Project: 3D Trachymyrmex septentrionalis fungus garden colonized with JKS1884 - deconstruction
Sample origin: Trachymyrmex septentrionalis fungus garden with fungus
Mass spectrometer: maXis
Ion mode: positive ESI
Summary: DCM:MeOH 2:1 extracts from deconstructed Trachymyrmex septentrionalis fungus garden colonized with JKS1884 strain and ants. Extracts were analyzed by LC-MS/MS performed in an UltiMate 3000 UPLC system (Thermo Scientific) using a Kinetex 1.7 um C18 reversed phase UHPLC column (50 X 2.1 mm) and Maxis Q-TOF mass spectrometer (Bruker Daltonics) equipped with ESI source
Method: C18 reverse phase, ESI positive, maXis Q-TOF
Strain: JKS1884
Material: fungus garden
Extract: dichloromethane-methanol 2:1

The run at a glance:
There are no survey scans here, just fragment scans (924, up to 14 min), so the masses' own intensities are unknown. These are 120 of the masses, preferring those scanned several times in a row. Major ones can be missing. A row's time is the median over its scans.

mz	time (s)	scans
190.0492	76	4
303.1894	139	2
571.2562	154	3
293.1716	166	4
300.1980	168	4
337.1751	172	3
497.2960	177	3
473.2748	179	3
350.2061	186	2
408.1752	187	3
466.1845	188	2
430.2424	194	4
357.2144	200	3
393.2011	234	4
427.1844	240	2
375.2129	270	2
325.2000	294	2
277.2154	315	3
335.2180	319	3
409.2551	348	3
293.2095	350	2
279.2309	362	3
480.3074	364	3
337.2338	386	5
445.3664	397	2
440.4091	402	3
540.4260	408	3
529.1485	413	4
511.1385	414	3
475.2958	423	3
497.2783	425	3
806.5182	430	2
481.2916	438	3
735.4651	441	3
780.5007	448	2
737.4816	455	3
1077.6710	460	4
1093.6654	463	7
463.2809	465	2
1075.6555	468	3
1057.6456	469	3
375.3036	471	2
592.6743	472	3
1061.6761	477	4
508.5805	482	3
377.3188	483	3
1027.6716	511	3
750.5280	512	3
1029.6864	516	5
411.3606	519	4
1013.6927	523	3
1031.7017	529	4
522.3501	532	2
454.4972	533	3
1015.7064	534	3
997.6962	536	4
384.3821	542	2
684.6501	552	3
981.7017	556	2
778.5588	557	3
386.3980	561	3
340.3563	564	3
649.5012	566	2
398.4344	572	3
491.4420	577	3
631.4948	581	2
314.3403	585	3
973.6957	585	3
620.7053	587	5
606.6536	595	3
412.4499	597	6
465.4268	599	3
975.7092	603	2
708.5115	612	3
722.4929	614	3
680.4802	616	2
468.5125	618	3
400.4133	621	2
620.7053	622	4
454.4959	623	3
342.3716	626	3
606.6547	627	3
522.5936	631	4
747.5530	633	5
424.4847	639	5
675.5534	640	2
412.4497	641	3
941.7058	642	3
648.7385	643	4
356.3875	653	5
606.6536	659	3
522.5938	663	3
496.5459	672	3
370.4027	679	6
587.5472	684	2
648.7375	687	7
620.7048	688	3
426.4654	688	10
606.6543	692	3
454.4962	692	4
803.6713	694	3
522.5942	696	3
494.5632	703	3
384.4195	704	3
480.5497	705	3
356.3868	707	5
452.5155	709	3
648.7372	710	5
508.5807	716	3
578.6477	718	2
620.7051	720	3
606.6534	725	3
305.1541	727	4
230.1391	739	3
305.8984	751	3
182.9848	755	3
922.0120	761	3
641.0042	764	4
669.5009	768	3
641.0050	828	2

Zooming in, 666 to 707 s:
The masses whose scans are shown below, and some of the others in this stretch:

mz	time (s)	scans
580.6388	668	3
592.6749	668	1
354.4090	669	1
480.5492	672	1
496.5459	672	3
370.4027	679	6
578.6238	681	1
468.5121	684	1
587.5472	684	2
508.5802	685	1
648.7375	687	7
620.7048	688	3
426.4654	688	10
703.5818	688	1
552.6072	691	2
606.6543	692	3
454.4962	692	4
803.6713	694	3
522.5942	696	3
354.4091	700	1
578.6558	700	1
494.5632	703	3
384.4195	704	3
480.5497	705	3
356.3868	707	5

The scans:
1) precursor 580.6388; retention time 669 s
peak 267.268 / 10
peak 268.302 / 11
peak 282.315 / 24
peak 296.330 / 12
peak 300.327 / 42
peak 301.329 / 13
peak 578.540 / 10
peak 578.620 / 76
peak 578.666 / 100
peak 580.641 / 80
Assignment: Tentative composition C39H82NO+.

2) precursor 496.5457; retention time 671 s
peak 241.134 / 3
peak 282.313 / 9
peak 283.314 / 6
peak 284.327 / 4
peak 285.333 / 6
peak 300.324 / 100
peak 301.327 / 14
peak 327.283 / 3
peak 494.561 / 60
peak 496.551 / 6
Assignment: The ion is C33H70NO+.
Fragment ions:
- 300.324 = C19H42NO+
- 282.313 = C19H40N+

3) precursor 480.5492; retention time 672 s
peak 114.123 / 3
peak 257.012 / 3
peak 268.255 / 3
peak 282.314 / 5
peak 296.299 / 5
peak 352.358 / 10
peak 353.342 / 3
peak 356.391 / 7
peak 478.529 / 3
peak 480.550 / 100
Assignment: Tentative composition C33H70N+.

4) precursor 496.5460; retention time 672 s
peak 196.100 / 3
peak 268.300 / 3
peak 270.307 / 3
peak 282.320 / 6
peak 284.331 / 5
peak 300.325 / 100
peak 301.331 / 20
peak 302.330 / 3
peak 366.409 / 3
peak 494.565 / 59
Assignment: The ion is C33H70NO+.
Fragment ions:
- 300.325 = C19H42NO+
- 284.331 = C19H42N+

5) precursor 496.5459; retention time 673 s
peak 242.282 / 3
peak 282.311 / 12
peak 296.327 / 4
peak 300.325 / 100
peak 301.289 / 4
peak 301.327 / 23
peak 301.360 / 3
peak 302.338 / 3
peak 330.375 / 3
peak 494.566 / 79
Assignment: Tentative composition C33H70NO+. A better scan would help confirm this.

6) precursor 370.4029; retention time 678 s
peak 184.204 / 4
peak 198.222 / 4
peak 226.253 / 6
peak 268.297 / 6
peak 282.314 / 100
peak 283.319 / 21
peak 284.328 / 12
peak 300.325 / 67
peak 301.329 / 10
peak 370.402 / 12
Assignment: The ion is C24H52NO+.
Fragment ions:
- 370.402 = C24H52NO+ (precursor)
- 300.325 = C19H42NO+ loss of C5H10
- 282.314 = C19H40N+ loss of C5H12O
- 268.297 = C18H38N+
- 226.253 = C15H32N+

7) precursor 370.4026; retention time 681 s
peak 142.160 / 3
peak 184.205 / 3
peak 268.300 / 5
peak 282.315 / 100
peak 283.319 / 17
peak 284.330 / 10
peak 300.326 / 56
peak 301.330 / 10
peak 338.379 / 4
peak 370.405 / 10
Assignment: The ion is C24H52NO+.
Fragment ions:
- 370.405 = C24H52NO+ (precursor)
- 338.379 = C23H48N+ loss of CH4O
- 300.326 = C19H42NO+ loss of C5H10
- 284.330 = C19H42N+ loss of C5H10O
- 282.315 = C19H40N+ loss of C5H12O
- 268.300 = C18H38N+

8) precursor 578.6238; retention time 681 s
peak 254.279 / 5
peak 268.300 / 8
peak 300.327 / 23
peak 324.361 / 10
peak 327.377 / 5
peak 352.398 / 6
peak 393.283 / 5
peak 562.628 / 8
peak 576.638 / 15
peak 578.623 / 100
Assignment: Tentative composition C39H80NO+. A better scan would help confirm this.

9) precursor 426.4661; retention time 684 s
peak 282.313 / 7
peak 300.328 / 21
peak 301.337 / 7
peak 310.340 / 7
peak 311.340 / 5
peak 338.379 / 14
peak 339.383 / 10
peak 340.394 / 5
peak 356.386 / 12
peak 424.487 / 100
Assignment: The ion is C28H60NO+. A better scan would help confirm this. Much of the strong signal is not assigned to this ion.

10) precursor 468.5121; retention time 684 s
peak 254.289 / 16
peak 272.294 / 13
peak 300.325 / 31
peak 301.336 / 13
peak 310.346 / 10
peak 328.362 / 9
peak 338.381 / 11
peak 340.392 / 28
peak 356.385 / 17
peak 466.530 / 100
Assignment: Tentative composition C31H66NO+. A better scan would help confirm this.

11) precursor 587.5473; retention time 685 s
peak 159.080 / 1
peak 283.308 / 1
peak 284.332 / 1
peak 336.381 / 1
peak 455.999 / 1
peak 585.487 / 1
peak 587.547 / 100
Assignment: The ion is C36H72N2NaO2+. This ion alone may not settle the call.

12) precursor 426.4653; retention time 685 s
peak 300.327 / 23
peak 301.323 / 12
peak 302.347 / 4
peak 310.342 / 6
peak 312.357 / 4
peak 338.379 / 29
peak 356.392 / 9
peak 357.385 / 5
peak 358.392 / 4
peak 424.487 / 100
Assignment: The ion is C28H60NO+. A better scan would help confirm this. Much of the strong signal is not assigned to this ion.

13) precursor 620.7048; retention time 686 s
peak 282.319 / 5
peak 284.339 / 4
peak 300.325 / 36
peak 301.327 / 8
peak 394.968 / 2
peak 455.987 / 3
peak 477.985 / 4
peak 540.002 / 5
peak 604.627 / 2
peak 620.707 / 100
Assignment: Reads as inorganic or metal-containing ion. A better scan would help confirm this.

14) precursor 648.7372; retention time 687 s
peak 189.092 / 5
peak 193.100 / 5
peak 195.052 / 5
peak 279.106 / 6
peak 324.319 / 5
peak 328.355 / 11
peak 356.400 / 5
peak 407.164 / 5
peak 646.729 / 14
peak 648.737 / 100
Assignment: Tentative composition C45H94N+. A better scan would help confirm this.

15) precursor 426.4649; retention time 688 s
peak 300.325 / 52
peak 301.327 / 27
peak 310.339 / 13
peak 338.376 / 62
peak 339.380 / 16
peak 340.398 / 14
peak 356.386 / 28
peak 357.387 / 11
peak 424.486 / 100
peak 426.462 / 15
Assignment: Tentative composition C28H60NO+. A better scan would help confirm this.

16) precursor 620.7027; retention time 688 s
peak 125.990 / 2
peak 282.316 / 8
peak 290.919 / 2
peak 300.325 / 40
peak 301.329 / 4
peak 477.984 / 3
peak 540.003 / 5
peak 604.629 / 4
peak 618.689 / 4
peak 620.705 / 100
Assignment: Reads as inorganic or metal-containing ion. A better scan would help confirm this.

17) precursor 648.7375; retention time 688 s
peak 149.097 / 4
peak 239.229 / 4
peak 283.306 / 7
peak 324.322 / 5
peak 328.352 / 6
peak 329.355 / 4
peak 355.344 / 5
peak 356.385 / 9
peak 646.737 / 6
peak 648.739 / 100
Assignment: Tentative composition C45H94N+. A better scan would help confirm this.

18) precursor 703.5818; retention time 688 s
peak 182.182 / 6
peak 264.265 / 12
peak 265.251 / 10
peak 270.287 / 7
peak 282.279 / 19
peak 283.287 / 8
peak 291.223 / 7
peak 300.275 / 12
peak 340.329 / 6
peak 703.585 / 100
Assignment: Probably HexCer 33:1;O2, C39H75NO8, as [M+NH4]+.

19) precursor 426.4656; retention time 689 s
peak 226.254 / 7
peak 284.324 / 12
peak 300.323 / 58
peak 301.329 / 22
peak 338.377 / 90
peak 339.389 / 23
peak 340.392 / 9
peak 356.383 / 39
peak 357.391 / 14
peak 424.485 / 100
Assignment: Tentative composition C28H60NO+. A better scan would help confirm this.

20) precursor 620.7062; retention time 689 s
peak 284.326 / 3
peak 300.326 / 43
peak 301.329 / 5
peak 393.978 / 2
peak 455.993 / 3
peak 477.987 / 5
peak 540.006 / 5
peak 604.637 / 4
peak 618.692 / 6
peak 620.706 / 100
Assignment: Reads as inorganic or metal-containing ion. A better scan would help confirm this.

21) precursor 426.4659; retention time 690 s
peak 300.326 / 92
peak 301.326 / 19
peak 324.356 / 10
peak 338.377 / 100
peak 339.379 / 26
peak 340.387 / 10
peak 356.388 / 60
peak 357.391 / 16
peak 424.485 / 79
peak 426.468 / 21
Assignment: Tentative composition C28H60NO+. A better scan would help confirm this.
Fragment ions:
- 426.468 = C28H60NO+ (precursor)
- 356.388 = C23H50NO+ loss of C5H10
- 338.377 = C23H48N+ loss of C5H12O
- 300.326 = C19H42NO+

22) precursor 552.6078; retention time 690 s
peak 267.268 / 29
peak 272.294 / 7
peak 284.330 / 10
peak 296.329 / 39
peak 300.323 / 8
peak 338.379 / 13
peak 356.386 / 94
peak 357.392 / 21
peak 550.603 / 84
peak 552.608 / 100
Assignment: The ion is C37H78NO+.
Fragment ions:
- 552.608 = C37H78NO+ (precursor)
- 356.386 = C23H50NO+
- 300.323 = C19H42NO+
- 296.329 = C20H42N+
- 284.330 = C19H42N+
- 272.294 = C17H38NO+
- 267.268 = C18H35O+

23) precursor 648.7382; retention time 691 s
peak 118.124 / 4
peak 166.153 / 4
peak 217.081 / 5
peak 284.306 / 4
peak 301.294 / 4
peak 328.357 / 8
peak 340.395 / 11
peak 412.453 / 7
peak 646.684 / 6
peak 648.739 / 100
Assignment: Tentative composition C45H94N+. A better scan would help confirm this.

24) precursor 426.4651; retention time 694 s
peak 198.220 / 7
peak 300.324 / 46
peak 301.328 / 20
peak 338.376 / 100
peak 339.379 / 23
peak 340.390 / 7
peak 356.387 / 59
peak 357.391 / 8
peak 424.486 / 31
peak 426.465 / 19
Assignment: Tentative composition C28H60NO+. A better scan would help confirm this.
Fragment ions:
- 426.465 = C28H60NO+ (precursor)
- 356.387 = C23H50NO+ loss of C5H10
- 338.376 = C23H48N+ loss of C5H12O
- 300.324 = C19H42NO+

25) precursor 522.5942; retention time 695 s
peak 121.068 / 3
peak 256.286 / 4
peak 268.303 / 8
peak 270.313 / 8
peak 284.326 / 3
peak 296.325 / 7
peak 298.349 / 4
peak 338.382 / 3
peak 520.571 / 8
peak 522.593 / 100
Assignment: Tentative composition C36H76N+. A better scan would help confirm this.

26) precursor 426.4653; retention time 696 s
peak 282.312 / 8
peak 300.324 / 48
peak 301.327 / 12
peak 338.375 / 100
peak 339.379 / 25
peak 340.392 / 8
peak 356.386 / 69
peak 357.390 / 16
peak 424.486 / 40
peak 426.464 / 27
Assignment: Tentative composition C28H60NO+. A better scan would help confirm this.
Fragment ions:
- 426.464 = C28H60NO+ (precursor)
- 356.386 = C23H50NO+ loss of C5H10
- 340.392 = C23H50N+ loss of C5H10O
- 338.375 = C23H48N+ loss of C5H12O
- 300.324 = C19H42NO+

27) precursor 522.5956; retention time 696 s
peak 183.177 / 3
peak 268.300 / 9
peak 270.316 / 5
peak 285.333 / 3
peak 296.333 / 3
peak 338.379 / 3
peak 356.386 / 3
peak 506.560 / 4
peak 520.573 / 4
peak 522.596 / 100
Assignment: Tentative composition C36H76N+.

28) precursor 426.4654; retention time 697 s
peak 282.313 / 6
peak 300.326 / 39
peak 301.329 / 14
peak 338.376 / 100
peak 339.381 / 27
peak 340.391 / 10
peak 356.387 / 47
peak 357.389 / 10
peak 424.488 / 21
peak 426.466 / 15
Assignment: Tentative composition C28H60NO+. A better scan would help confirm this.
Fragment ions:
- 426.466 = C28H60NO+ (precursor)
- 356.387 = C23H50NO+ loss of C5H10
- 340.391 = C23H50N+ loss of C5H10O
- 338.376 = C23H48N+ loss of C5H12O
- 300.326 = C19H42NO+
- 282.313 = C19H40N+

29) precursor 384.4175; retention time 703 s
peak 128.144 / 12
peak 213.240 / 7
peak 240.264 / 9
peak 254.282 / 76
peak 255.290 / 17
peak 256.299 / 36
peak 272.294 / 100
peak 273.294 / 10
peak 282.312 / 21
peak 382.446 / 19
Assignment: Tentative composition C25H54NO+.
Fragment ions:
- 272.294 = C17H38NO+
- 256.299 = C17H38N+
- 254.282 = C17H36N+
- 128.144 = C8H18N+

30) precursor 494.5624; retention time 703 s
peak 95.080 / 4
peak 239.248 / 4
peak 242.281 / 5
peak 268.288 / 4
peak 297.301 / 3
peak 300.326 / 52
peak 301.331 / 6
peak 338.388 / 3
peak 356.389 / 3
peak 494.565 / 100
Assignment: Tentative composition C34H72N+. A better scan would help confirm this.

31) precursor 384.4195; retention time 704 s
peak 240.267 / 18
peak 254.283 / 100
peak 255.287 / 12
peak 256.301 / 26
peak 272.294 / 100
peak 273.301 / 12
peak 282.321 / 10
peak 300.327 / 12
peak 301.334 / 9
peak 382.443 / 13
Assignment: Tentative composition C25H54NO+.
Fragment ions:
- 300.327 = C19H42NO+ loss of C6H12
- 272.294 = C17H38NO+
- 254.283 = C17H36N+
- 240.267 = C16H34N+

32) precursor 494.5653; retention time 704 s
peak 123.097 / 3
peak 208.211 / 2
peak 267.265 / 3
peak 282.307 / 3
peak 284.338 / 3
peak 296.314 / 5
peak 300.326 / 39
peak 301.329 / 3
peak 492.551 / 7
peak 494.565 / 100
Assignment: Tentative composition C34H72N+. A better scan would help confirm this.

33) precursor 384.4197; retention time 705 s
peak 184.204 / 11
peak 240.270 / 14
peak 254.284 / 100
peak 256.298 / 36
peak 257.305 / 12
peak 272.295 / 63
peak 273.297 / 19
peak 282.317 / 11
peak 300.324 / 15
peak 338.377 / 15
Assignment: Tentative composition C25H54NO+.
Fragment ions:
- 338.377 = C23H48N+ loss of C2H6O
- 300.324 = C19H42NO+ loss of C6H12
- 272.295 = C17H38NO+
- 256.298 = C17H38N+
- 254.284 = C17H36N+

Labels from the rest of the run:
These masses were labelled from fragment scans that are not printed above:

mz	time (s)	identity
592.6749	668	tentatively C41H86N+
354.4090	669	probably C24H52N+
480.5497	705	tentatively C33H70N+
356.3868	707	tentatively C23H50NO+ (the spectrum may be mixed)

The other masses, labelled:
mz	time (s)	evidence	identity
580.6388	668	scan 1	tentatively C39H82NO+
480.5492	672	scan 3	tentatively C33H70N+
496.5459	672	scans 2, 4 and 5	C33H70NO+
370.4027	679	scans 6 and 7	C24H52NO+
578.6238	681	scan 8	tentatively C39H80NO+
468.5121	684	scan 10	tentatively C31H66NO+
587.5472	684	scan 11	probably C36H72N2NaO2+
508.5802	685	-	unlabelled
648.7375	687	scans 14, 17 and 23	tentatively C45H94N+
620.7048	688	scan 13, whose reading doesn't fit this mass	unlabelled
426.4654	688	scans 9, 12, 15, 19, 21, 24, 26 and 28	probably C28H60NO+ (the spectrum may be mixed)
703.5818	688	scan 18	likely HexCer 33:1;O2, C39H75NO8 [M+NH4]+
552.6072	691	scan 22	C37H78NO+
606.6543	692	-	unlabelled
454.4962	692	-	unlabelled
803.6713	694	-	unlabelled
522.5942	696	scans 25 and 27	tentatively C36H76N+
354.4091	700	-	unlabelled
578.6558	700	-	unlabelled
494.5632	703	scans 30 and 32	tentatively C34H72N+
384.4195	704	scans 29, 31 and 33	tentatively C25H54NO+